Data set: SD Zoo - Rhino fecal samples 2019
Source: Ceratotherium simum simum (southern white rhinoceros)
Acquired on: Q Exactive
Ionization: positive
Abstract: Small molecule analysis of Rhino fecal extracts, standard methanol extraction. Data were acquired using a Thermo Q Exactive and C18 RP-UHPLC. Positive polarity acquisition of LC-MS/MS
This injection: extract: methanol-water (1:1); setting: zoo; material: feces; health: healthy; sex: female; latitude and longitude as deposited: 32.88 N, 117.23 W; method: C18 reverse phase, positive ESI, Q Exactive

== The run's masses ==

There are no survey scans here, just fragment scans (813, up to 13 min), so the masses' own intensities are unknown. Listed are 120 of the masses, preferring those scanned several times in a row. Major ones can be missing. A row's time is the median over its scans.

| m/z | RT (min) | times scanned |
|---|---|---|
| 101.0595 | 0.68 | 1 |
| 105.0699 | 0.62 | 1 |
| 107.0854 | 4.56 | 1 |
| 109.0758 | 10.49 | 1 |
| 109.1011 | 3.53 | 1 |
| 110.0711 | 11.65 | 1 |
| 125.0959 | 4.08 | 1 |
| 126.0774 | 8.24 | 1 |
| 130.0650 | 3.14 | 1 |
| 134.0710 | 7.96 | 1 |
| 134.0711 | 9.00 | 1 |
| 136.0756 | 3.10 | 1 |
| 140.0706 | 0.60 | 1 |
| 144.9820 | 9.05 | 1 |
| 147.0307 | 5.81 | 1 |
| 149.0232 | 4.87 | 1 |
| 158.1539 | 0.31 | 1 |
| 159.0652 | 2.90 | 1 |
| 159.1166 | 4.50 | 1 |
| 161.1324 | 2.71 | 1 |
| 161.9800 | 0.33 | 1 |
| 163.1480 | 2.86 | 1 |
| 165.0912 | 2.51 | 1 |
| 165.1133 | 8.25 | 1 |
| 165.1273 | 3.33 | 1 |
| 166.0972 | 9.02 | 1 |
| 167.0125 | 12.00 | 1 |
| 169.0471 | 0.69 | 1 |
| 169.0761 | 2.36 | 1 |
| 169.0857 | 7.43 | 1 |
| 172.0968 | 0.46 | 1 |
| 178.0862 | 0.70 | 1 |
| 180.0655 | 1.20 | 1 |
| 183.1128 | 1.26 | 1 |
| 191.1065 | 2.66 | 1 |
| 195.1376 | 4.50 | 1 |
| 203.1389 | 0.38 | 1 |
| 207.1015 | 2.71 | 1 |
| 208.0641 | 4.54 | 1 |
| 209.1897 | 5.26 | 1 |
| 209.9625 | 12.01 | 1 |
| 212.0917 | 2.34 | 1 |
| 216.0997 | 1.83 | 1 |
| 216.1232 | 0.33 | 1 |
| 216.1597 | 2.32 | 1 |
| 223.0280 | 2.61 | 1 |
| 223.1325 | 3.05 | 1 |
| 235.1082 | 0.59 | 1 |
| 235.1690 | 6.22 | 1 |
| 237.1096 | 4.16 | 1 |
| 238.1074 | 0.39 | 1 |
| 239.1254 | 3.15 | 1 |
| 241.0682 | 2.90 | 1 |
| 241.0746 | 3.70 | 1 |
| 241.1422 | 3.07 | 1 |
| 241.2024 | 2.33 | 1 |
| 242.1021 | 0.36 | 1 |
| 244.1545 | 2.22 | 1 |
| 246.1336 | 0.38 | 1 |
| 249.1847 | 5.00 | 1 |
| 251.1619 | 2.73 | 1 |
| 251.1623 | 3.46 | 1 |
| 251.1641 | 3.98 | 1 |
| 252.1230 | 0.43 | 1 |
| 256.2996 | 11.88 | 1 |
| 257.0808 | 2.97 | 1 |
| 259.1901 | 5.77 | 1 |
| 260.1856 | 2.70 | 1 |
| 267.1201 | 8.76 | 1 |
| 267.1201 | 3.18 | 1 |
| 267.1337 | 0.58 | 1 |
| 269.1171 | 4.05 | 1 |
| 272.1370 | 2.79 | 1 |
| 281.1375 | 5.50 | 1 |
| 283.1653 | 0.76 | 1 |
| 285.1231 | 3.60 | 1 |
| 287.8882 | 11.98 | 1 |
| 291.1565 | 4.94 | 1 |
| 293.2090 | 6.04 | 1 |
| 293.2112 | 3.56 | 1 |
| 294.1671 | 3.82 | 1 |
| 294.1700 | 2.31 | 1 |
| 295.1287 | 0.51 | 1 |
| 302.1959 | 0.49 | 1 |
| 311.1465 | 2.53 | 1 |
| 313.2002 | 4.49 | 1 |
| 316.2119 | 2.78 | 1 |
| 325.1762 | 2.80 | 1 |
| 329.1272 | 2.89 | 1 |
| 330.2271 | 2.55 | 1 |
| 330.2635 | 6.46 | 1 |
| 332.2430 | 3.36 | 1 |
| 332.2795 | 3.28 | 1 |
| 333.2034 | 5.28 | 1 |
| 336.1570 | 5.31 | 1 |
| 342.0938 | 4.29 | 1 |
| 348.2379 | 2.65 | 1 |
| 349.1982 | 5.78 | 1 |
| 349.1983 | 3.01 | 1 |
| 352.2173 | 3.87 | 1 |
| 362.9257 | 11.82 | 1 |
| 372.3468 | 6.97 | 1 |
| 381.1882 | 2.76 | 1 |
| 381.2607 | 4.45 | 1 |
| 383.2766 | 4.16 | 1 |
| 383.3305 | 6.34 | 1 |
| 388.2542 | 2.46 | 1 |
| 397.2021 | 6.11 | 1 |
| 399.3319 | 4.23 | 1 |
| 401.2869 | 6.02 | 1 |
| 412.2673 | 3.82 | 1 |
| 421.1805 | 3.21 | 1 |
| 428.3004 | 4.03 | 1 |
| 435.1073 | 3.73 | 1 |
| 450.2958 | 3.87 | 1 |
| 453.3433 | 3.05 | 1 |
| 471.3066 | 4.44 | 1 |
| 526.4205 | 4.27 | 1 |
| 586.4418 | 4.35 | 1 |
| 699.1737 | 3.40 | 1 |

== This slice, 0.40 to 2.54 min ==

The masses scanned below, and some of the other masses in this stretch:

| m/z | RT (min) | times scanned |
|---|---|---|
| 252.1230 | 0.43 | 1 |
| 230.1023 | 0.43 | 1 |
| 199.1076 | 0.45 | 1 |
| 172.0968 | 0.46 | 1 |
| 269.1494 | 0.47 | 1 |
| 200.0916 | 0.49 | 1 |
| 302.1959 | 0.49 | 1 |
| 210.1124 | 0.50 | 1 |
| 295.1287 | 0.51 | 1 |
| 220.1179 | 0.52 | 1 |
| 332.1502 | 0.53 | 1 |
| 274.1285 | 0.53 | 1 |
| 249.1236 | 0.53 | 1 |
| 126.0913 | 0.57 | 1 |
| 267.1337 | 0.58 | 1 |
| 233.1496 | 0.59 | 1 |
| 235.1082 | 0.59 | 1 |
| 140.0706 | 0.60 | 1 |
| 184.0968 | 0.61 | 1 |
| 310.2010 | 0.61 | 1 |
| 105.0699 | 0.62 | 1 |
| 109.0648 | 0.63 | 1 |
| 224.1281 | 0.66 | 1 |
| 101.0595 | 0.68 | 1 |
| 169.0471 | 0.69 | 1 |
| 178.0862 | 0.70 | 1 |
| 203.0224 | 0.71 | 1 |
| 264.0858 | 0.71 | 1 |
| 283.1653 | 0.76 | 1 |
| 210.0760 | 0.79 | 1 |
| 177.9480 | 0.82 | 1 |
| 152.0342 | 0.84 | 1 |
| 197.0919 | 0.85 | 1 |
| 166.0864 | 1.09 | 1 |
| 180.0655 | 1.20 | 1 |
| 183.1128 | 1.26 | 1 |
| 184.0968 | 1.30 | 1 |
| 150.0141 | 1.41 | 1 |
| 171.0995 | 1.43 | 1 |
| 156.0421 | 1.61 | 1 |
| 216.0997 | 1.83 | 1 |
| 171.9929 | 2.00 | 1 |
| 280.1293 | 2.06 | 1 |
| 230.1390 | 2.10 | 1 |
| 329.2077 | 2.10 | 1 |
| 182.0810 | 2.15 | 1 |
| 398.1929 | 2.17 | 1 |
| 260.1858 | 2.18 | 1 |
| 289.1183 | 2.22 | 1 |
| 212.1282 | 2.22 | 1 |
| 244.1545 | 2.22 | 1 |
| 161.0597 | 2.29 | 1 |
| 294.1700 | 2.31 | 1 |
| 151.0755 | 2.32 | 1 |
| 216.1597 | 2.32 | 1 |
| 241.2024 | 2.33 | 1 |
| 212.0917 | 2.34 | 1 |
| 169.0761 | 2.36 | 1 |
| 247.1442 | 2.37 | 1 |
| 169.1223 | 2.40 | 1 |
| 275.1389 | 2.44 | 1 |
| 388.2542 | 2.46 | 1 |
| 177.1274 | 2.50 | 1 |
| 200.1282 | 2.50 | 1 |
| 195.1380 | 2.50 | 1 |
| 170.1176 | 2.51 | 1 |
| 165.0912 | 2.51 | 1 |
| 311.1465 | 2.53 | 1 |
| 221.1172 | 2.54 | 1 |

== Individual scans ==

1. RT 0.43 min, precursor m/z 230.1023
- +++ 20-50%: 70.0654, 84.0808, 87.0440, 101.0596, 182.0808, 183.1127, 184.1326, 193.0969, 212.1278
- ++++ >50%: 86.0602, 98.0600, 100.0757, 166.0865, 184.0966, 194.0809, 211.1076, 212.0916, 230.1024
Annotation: Ion C10H16NO5+, likely [M+H]+ of C10H15NO5; structure open. Estimated probability 0.84.
Structure candidates for C10H15NO5 [M+H]+, most likely first: 5% O=C(O)CCCNC=C1C(=O)OCCC1O (in silico); 5% 1-(4-carboxybutanoyl)pyrrolidine-2-carboxylic acid, O=C(O)CCCC(=O)N1CCCC1C(=O)O; 90% none of these
Annotated peaks: 230.1024 precursor; 212.0916 C10H14NO4+; 194.0809 C10H12NO3+; 184.0966 C9H14NO3+; 182.0808 C9H12NO3+; 166.0865 C9H12NO2+; 101.0596 C5H9O2+; 100.0757 C5H10NO+; 98.0600 C5H8NO+; 87.0440 C4H7O2+; 86.0602 C4H8NO+; 84.0808 C5H10N+; 70.0654 C4H8N+

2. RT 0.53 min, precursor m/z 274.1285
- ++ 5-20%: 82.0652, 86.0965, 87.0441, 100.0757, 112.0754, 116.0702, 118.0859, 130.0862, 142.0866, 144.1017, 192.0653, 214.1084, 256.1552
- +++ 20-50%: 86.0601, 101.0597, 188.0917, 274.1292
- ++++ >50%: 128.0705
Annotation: Composition C12H20NO6+; not identified further. Estimated probability 0.99.
Annotated peaks: 274.1292 precursor; 192.0653 C10H10NO3+; 188.0917 C8H14NO4+; 144.1017 C7H14NO2+; 142.0866 C7H12NO2+; 130.0862 C6H12NO2+; 128.0705 C6H10NO2+; 118.0859 C5H12NO2+; 116.0702 C5H10NO2+; 112.0754 C6H10NO+; 101.0597 C5H9O2+; 100.0757 C5H10NO+; 87.0441 C4H7O2+; 86.0965 C5H12N+; 86.0601 C4H8NO+; 82.0652 C5H8N+

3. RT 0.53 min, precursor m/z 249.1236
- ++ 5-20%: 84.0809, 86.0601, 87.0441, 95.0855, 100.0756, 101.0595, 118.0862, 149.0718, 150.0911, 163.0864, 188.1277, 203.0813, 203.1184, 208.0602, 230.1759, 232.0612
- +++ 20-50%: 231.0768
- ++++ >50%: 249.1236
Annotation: Ion formula probably C13H17N2O3+. Another ion of the same compound would help confirm this. Estimated probability 0.62.
Annotated peaks: 249.1236 precursor; 203.1184 C12H15N2O+; 203.0813 C11H11N2O2+; 163.0864 C9H11N2O+; 150.0911 C9H12NO+; 149.0718 C8H9N2O+; 118.0862 C5H12NO2+; 101.0595 C5H9O2+; 100.0756 C5H10NO+; 95.0855 C7H11+; 87.0441 C4H7O2+; 86.0601 C4H8NO+; 84.0809 C5H10N+

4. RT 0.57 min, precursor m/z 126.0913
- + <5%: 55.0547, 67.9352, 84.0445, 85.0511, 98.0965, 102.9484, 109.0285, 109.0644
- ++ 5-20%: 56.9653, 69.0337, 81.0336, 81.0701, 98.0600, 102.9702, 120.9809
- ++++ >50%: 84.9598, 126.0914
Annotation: Composition C7H12NO+; not identified further. Some main peaks are unassigned, so the spectrum may be mixed.

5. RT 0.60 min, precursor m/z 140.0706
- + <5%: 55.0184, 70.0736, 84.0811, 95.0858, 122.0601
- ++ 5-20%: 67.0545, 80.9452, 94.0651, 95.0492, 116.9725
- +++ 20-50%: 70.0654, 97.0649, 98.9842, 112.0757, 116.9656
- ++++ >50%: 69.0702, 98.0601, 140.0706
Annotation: Composition C7H10NO2+; not identified further. Estimated probability 1.00.
Annotated peaks: 140.0706 precursor; 122.0601 C7H8NO+; 112.0757 C6H10NO+; 98.0601 C5H8NO+; 97.0649 C6H9O+; 95.0492 C6H7O+; 94.0651 C6H8N+; 84.0811 C5H10N+; 70.0654 C4H8N+; 69.0702 C5H9+; 67.0545 C5H7+; 55.0184 C3H3O+

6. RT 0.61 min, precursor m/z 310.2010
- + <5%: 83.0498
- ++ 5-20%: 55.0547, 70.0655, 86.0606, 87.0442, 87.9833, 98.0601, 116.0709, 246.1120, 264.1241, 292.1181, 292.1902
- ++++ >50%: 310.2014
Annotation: Composition C17H28NO4+; not identified further. Estimated probability 0.98.
Annotated peaks: 310.2014 precursor; 292.1902 C17H26NO3+; 116.0709 C5H10NO2+; 98.0601 C5H8NO+; 87.0442 C4H7O2+; 86.0606 C4H8NO+; 83.0498 C5H7O+; 70.0655 C4H8N+; 55.0547 C4H7+

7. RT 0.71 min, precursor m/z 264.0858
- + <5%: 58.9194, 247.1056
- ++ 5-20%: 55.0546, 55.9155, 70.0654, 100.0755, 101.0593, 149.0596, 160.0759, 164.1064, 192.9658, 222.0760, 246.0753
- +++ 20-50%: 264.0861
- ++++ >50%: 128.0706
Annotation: Formula C13H13NO5 ([M+H]+), rings plus double bonds: 8. No structure assigned.
Annotated peaks: 264.0861 precursor; 246.0753 C13H12NO4+; 222.0760 C11H12NO4+; 164.1064 C10H14NO+; 160.0759 C10H10NO+; 149.0596 C9H9O2+; 128.0706 C6H10NO2+; 101.0593 C5H9O2+; 100.0755 C5H10NO+; 70.0654 C4H8N+; 55.0546 C4H7+

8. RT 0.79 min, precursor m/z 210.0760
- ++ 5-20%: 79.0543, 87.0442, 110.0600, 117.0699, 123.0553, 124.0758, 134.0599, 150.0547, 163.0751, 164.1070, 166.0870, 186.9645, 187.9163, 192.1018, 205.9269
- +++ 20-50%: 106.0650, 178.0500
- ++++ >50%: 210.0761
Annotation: Composition C10H12NO4+; not identified further. Estimated probability 0.97.
Annotated peaks: 210.0761 precursor; 178.0500 C9H8NO3+; 166.0870 C9H12NO2+; 150.0547 C8H8NO2+; 134.0599 C8H8NO+; 124.0758 C7H10NO+; 117.0699 C9H9+; 110.0600 C6H8NO+; 106.0650 C7H8N+; 87.0442 C4H7O2+; 79.0543 C6H7+

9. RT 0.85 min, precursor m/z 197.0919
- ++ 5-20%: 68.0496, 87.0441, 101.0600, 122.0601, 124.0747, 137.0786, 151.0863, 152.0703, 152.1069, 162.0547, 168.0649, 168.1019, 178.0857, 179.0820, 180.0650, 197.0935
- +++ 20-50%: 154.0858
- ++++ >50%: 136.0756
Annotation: Ion C9H13N2O3+, likely [M+H]+ of C9H12N2O3; structure open. Estimated probability 0.89.
Structure candidates for C9H12N2O3 [M+H]+, most likely first: 10% NC(=O)c1ccn(CCCC(=O)O)c1 (in silico); 4% NC(=O)c1cccn1CCCC(=O)O (in silico); 86% none of these
Annotated peaks: 197.0935 precursor; 180.0650 C9H10NO3+; 179.0820 C9H11N2O2+; 168.0649 C8H10NO3+; 162.0547 C9H8NO2+; 154.0858 C8H12NO2+; 152.0703 C8H10NO2+; 151.0863 C8H11N2O+; 136.0756 C8H10NO+; 124.0747 C7H10NO+; 122.0601 C7H8NO+; 101.0600 C5H9O2+; 87.0441 C4H7O2+; 68.0496 C4H6N+

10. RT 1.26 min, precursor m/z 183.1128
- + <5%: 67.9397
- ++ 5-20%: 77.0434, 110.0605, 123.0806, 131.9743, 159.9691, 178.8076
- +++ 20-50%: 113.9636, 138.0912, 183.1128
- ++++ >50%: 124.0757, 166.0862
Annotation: Composition C9H15N2O2+; not identified further. Estimated probability 1.00.
Annotated peaks: 183.1128 precursor; 166.0862 C9H12NO2+; 138.0912 C8H12NO+; 124.0757 C7H10NO+; 123.0806 C8H11O+; 110.0605 C6H8NO+

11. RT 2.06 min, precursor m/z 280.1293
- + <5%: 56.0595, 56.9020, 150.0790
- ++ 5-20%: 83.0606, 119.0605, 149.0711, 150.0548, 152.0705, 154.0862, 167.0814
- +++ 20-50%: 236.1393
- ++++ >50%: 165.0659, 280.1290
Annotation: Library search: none. Candidate ion formulas, none certain: C13H18N3O4+, score 0.85. The first would be C13H17N3O4 as [M+H]+. Assuming C13H18N3O4+: fragment formulas: 236.1393 C12H18N3O2+, 167.0814 C8H11N2O2+, 165.0659 C8H9N2O2+, 154.0862 C8H12NO2+, 152.0705 C8H10NO2+, 150.0548 C8H8NO2+, 149.0711 C8H9N2O+, 119.0605 C7H7N2+, 83.0606 C4H7N2+. Losses from the precursor: CO2 to 236.1393.

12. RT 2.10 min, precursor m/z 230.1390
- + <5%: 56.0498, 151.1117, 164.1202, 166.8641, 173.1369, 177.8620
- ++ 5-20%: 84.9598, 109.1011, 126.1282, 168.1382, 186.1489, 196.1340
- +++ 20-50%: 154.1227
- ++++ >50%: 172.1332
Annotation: Ion formula probably C11H20NO4+. A better scan would help confirm this. Estimated probability 0.66.
Annotated peaks: 186.1489 C10H20NO2+; 172.1332 C9H18NO2+; 168.1382 C10H18NO+; 154.1227 C9H16NO+; 151.1117 C10H15O+; 126.1282 C8H16N+; 109.1011 C8H13+

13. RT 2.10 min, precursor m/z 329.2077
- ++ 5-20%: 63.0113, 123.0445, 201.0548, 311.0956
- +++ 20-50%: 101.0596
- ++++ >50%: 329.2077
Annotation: Ion formula probably C16H29N2O5+. A better scan would help confirm this. Estimated probability 0.69.
Structure candidates for C16H28N2O5 [M+H]+, most likely first: 17% CC(C)CC(NC(=O)OC(C)(C)C)C(=O)N1CCCC1C(=O)O; 83% none of these
Annotated peaks: 329.2077 precursor; 123.0445 C7H7O2+; 101.0596 C5H9O2+; 63.0113 C4HN+•

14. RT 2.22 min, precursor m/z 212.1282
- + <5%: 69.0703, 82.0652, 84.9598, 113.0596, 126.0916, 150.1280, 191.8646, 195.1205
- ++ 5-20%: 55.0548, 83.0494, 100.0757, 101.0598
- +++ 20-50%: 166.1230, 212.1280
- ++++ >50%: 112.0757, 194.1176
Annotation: Composition C11H18NO3+; not identified further. Estimated probability 1.00.
Annotated peaks: 212.1280 precursor; 194.1176 C11H16NO2+; 166.1230 C10H16NO+; 150.1280 C10H16N+; 112.0757 C6H10NO+; 101.0598 C5H9O2+; 100.0757 C5H10NO+; 83.0494 C5H7O+; 82.0652 C5H8N+; 69.0703 C5H9+; 55.0548 C4H7+

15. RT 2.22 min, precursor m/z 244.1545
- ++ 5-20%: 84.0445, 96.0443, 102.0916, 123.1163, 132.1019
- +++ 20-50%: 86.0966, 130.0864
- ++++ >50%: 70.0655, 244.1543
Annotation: Composition C12H22NO4+; not identified further. Estimated probability 0.99.
Annotated peaks: 244.1543 precursor; 132.1019 C6H14NO2+; 130.0864 C6H12NO2+; 123.1163 C9H15+; 102.0916 C5H12NO+; 96.0443 C5H6NO+; 86.0966 C5H12N+; 84.0445 C4H6NO+; 70.0655 C4H8N+

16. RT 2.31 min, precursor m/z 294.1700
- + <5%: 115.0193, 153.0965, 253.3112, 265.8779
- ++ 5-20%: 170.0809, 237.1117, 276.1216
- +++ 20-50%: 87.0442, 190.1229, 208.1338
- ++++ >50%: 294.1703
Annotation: Composition C16H24NO4+; not identified further. Estimated probability 0.98.
Annotated peaks: 294.1703 precursor; 237.1117 C13H17O4+; 208.1338 C12H18NO2+; 190.1229 C12H16NO+; 170.0809 C8H12NO3+; 87.0442 C4H7O2+

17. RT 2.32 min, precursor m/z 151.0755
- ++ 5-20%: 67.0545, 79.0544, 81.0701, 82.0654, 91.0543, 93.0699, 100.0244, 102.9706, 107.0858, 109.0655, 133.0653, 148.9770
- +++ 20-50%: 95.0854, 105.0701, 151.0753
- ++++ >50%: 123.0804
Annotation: Composition C9H11O2+; not identified further. Estimated probability 1.00.
Annotated peaks: 151.0753 precursor; 133.0653 C9H9O+; 123.0804 C8H11O+; 109.0655 C7H9O+; 107.0858 C8H11+; 105.0701 C8H9+; 95.0854 C7H11+; 93.0699 C7H9+; 91.0543 C7H7+; 81.0701 C6H9+; 79.0544 C6H7+; 67.0545 C5H7+

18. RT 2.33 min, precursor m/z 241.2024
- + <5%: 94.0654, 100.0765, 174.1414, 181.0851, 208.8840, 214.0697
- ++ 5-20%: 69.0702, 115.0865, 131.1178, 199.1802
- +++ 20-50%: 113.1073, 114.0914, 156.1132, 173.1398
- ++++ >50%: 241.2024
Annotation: Ion C12H25N4O+, likely [M+H]+ of C12H24N4O; structure open. Estimated probability 0.98. Class: Carboxylic acids and derivatives.
Structure candidates for C12H24N4O [M+H]+, most likely first: 29% CC(=O)NCCCCNC(N)=NCC=C(C)C; 24% CC(=O)NCCCCN(CC=C(C)C)C(=N)N; 47% none of these
Annotated peaks: 241.2024 precursor; 199.1802 C11H23N2O+; 173.1398 C7H17N4O+; 156.1132 C7H14N3O+; 131.1178 C6H15N2O+; 115.0865 C5H11N2O+; 114.0914 C6H12NO+; 113.1073 C6H13N2+; 100.0765 C5H10NO+; 94.0654 C6H8N+; 69.0702 C5H9+

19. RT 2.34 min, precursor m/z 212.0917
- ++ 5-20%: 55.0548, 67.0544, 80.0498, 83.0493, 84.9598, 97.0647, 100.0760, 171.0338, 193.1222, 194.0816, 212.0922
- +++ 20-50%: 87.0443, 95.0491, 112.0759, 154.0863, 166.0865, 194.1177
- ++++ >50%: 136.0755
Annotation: Ion C10H14NO4+, likely [M+H]+ of C10H13NO4; structure open. Estimated probability 0.70.
Annotated peaks: 212.0922 precursor; 194.0816 C10H12NO3+; 166.0865 C9H12NO2+; 154.0863 C8H12NO2+; 136.0755 C8H10NO+; 112.0759 C6H10NO+; 100.0760 C5H10NO+; 97.0647 C6H9O+; 95.0491 C6H7O+; 87.0443 C4H7O2+; 83.0493 C5H7O+; 80.0498 C5H6N+; 67.0544 C5H7+; 55.0548 C4H7+

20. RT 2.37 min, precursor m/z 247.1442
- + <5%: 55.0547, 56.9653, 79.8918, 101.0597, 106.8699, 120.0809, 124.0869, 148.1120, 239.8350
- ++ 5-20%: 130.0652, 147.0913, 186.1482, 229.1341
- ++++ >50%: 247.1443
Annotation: Composition C14H19N2O2+; not identified further. Estimated probability 0.99.
Annotated peaks: 247.1443 precursor; 229.1341 C14H17N2O+; 148.1120 C10H14N+; 147.0913 C9H11N2+; 130.0652 C9H8N+; 120.0809 C8H10N+; 101.0597 C5H9O2+; 55.0547 C4H7+

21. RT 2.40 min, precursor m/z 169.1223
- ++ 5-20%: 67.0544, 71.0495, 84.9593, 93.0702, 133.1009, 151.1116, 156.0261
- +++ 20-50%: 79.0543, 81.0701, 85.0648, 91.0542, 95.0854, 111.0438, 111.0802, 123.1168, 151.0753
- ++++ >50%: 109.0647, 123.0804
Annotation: Composition C10H17O2+; not identified further. Estimated probability 1.00.
Annotated peaks: 151.1116 C10H15O+; 133.1009 C10H13+; 123.1168 C9H15+; 123.0804 C8H11O+; 111.0802 C7H11O+; 111.0438 C6H7O2+; 109.0647 C7H9O+; 95.0854 C7H11+; 93.0702 C7H9+; 91.0542 C7H7+; 85.0648 C5H9O+; 81.0701 C6H9+; 79.0543 C6H7+; 71.0495 C4H7O+; 67.0544 C5H7+

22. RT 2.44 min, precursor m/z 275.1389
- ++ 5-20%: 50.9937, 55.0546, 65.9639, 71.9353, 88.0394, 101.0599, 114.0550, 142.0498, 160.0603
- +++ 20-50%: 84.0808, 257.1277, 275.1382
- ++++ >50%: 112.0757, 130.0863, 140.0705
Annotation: Ion C15H19N2O3+, likely [M+H]+ of C15H18N2O3; structure open. Estimated probability 0.95.
Structure candidates for C15H18N2O3 [M+H]+, most likely first: 10% O=C(O)CCCCNCC(=O)c1c[nH]c2ccccc12 (in silico); 90% none of these
Annotated peaks: 275.1382 precursor; 257.1277 C15H17N2O2+; 142.0498 C6H8NO3+; 140.0705 C7H10NO2+; 130.0863 C6H12NO2+; 114.0550 C5H8NO2+; 112.0757 C6H10NO+; 101.0599 C5H9O2+; 88.0394 C3H6NO2+; 84.0808 C5H10N+; 55.0546 C4H7+

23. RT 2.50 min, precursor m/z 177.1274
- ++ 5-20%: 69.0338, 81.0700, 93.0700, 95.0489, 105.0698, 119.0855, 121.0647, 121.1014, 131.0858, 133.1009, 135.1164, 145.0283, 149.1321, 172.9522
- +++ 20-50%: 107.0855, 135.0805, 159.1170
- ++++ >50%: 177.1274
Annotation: Composition C12H17O+; not identified further. Estimated probability 1.00.
Annotated peaks: 177.1274 precursor; 159.1170 C12H15+; 149.1321 C11H17+; 135.1164 C10H15+; 135.0805 C9H11O+; 133.1009 C10H13+; 131.0858 C10H11+; 121.1014 C9H13+; 121.0647 C8H9O+; 119.0855 C9H11+; 107.0855 C8H11+; 105.0698 C8H9+; 95.0489 C6H7O+; 93.0700 C7H9+; 81.0700 C6H9+; 69.0338 C4H5O+

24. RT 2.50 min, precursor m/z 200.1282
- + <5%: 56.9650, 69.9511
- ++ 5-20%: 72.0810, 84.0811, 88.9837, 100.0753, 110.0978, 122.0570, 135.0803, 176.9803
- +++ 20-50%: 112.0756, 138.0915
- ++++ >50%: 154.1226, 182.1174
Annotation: Ion C10H18NO3+, likely [M+H]+ of C10H17NO3; structure open. Estimated probability 0.97.
Structure candidates for C10H17NO3 [M+H]+, most likely first: 48% 5-(2-oxopiperidin-1-yl)pentanoic acid, O=C(O)CCCCN1CCCCC1=O; 52% none of these
Annotated peaks: 182.1174 C10H16NO2+; 154.1226 C9H16NO+; 138.0915 C8H12NO+; 135.0803 C9H11O+; 112.0756 C6H10NO+; 100.0753 C5H10NO+; 84.0811 C5H10N+; 72.0810 C4H10N+

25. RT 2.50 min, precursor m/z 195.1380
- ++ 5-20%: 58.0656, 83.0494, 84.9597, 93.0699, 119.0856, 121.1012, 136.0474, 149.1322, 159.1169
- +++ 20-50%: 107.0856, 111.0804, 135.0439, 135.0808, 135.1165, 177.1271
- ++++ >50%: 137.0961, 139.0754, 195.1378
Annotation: Composition C12H19O2+; not identified further. Estimated probability 1.00.
Annotated peaks: 195.1378 precursor; 177.1271 C12H17O+; 159.1169 C12H15+; 149.1322 C11H17+; 139.0754 C8H11O2+; 137.0961 C9H13O+; 135.1165 C10H15+; 135.0808 C9H11O+; 121.1012 C9H13+; 119.0856 C9H11+; 111.0804 C7H11O+; 107.0856 C8H11+; 93.0699 C7H9+; 83.0494 C5H7O+

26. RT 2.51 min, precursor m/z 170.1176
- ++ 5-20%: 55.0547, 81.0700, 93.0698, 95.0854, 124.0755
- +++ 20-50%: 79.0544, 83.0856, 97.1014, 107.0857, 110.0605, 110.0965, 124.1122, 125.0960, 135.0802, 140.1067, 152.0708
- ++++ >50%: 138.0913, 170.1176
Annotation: Composition C9H16NO2+; not identified further. Estimated probability 1.00.
Annotated peaks: 170.1176 precursor; 140.1067 C8H14NO+; 138.0913 C8H12NO+; 135.0802 C9H11O+; 125.0960 C8H13O+; 124.1122 C8H14N+; 124.0755 C7H10NO+; 110.0965 C7H12N+; 110.0605 C6H8NO+; 107.0857 C8H11+; 97.1014 C7H13+; 95.0854 C7H11+; 93.0698 C7H9+; 83.0856 C6H11+; 81.0700 C6H9+; 79.0544 C6H7+; 55.0547 C4H7+

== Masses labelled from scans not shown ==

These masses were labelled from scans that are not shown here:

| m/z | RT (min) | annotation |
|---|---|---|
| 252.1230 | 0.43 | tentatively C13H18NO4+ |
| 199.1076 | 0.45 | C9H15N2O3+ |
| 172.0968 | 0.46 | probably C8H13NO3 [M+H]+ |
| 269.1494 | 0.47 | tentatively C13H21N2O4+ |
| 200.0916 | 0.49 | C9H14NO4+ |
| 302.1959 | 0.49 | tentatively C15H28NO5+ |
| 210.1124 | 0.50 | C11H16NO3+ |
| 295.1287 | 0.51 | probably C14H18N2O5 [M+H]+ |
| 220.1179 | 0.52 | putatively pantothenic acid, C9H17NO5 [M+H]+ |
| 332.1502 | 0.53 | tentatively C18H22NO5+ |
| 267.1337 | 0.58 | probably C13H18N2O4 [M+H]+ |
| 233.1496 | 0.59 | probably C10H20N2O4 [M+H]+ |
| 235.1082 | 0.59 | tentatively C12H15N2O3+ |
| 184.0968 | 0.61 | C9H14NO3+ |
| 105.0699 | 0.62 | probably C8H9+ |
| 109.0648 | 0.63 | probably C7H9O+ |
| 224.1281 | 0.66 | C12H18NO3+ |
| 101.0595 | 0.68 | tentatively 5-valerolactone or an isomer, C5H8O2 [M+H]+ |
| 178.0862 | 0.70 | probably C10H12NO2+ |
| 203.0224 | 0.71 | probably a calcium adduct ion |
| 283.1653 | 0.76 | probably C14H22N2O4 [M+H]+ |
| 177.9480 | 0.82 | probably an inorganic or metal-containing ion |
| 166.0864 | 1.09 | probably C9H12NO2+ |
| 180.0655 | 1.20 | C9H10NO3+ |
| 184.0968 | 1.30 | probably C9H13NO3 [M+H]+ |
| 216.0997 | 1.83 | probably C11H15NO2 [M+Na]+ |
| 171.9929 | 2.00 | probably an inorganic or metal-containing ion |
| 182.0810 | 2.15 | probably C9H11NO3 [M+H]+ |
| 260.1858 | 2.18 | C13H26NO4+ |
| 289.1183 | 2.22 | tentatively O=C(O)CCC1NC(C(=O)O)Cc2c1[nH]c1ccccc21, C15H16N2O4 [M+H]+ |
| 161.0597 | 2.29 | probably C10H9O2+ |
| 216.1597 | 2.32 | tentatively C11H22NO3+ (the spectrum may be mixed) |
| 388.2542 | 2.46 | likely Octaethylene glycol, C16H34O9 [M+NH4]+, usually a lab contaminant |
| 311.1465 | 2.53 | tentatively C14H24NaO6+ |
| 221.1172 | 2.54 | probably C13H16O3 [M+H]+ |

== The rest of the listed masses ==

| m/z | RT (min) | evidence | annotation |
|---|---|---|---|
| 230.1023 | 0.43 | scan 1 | probably C10H15NO5 [M+H]+ |
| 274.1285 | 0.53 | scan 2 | C12H20NO6+ |
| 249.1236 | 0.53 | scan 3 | tentatively C13H17N2O3+ |
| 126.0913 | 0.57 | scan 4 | probably C7H12NO+ (the spectrum may be mixed) |
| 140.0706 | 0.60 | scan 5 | C7H10NO2+ |
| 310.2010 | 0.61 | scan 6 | C17H28NO4+ |
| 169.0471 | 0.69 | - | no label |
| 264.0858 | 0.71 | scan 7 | probably C13H13NO5 [M+H]+ |
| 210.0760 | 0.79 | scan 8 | C10H12NO4+ |
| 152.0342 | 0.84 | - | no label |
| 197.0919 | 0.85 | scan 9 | probably C9H12N2O3 [M+H]+ |
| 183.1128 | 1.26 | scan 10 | C9H15N2O2+ |
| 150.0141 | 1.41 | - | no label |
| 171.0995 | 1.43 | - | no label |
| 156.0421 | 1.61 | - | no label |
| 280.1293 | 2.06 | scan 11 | no label |
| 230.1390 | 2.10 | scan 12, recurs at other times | tentatively C11H20NO4+ (perhaps background, or a peak's tail) |
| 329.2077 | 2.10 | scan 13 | tentatively C16H29N2O5+ |
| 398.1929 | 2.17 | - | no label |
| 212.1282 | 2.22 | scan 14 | C11H18NO3+ |
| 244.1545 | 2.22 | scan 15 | C12H22NO4+ |
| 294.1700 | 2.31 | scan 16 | C16H24NO4+ |
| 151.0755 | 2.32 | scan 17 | C9H11O2+ |
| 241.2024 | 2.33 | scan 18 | probably C12H24N4O [M+H]+ |
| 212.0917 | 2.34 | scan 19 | probably C10H13NO4 [M+H]+ |
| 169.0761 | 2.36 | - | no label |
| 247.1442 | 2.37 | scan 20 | C14H19N2O2+ |
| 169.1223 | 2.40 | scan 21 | C10H17O2+ |
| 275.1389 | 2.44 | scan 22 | probably C15H18N2O3 [M+H]+ |
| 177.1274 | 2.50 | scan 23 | C12H17O+ |
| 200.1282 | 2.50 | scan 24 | probably C10H17NO3 [M+H]+ |
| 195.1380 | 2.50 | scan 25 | C12H19O2+ |
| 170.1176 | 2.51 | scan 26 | C9H16NO2+ |
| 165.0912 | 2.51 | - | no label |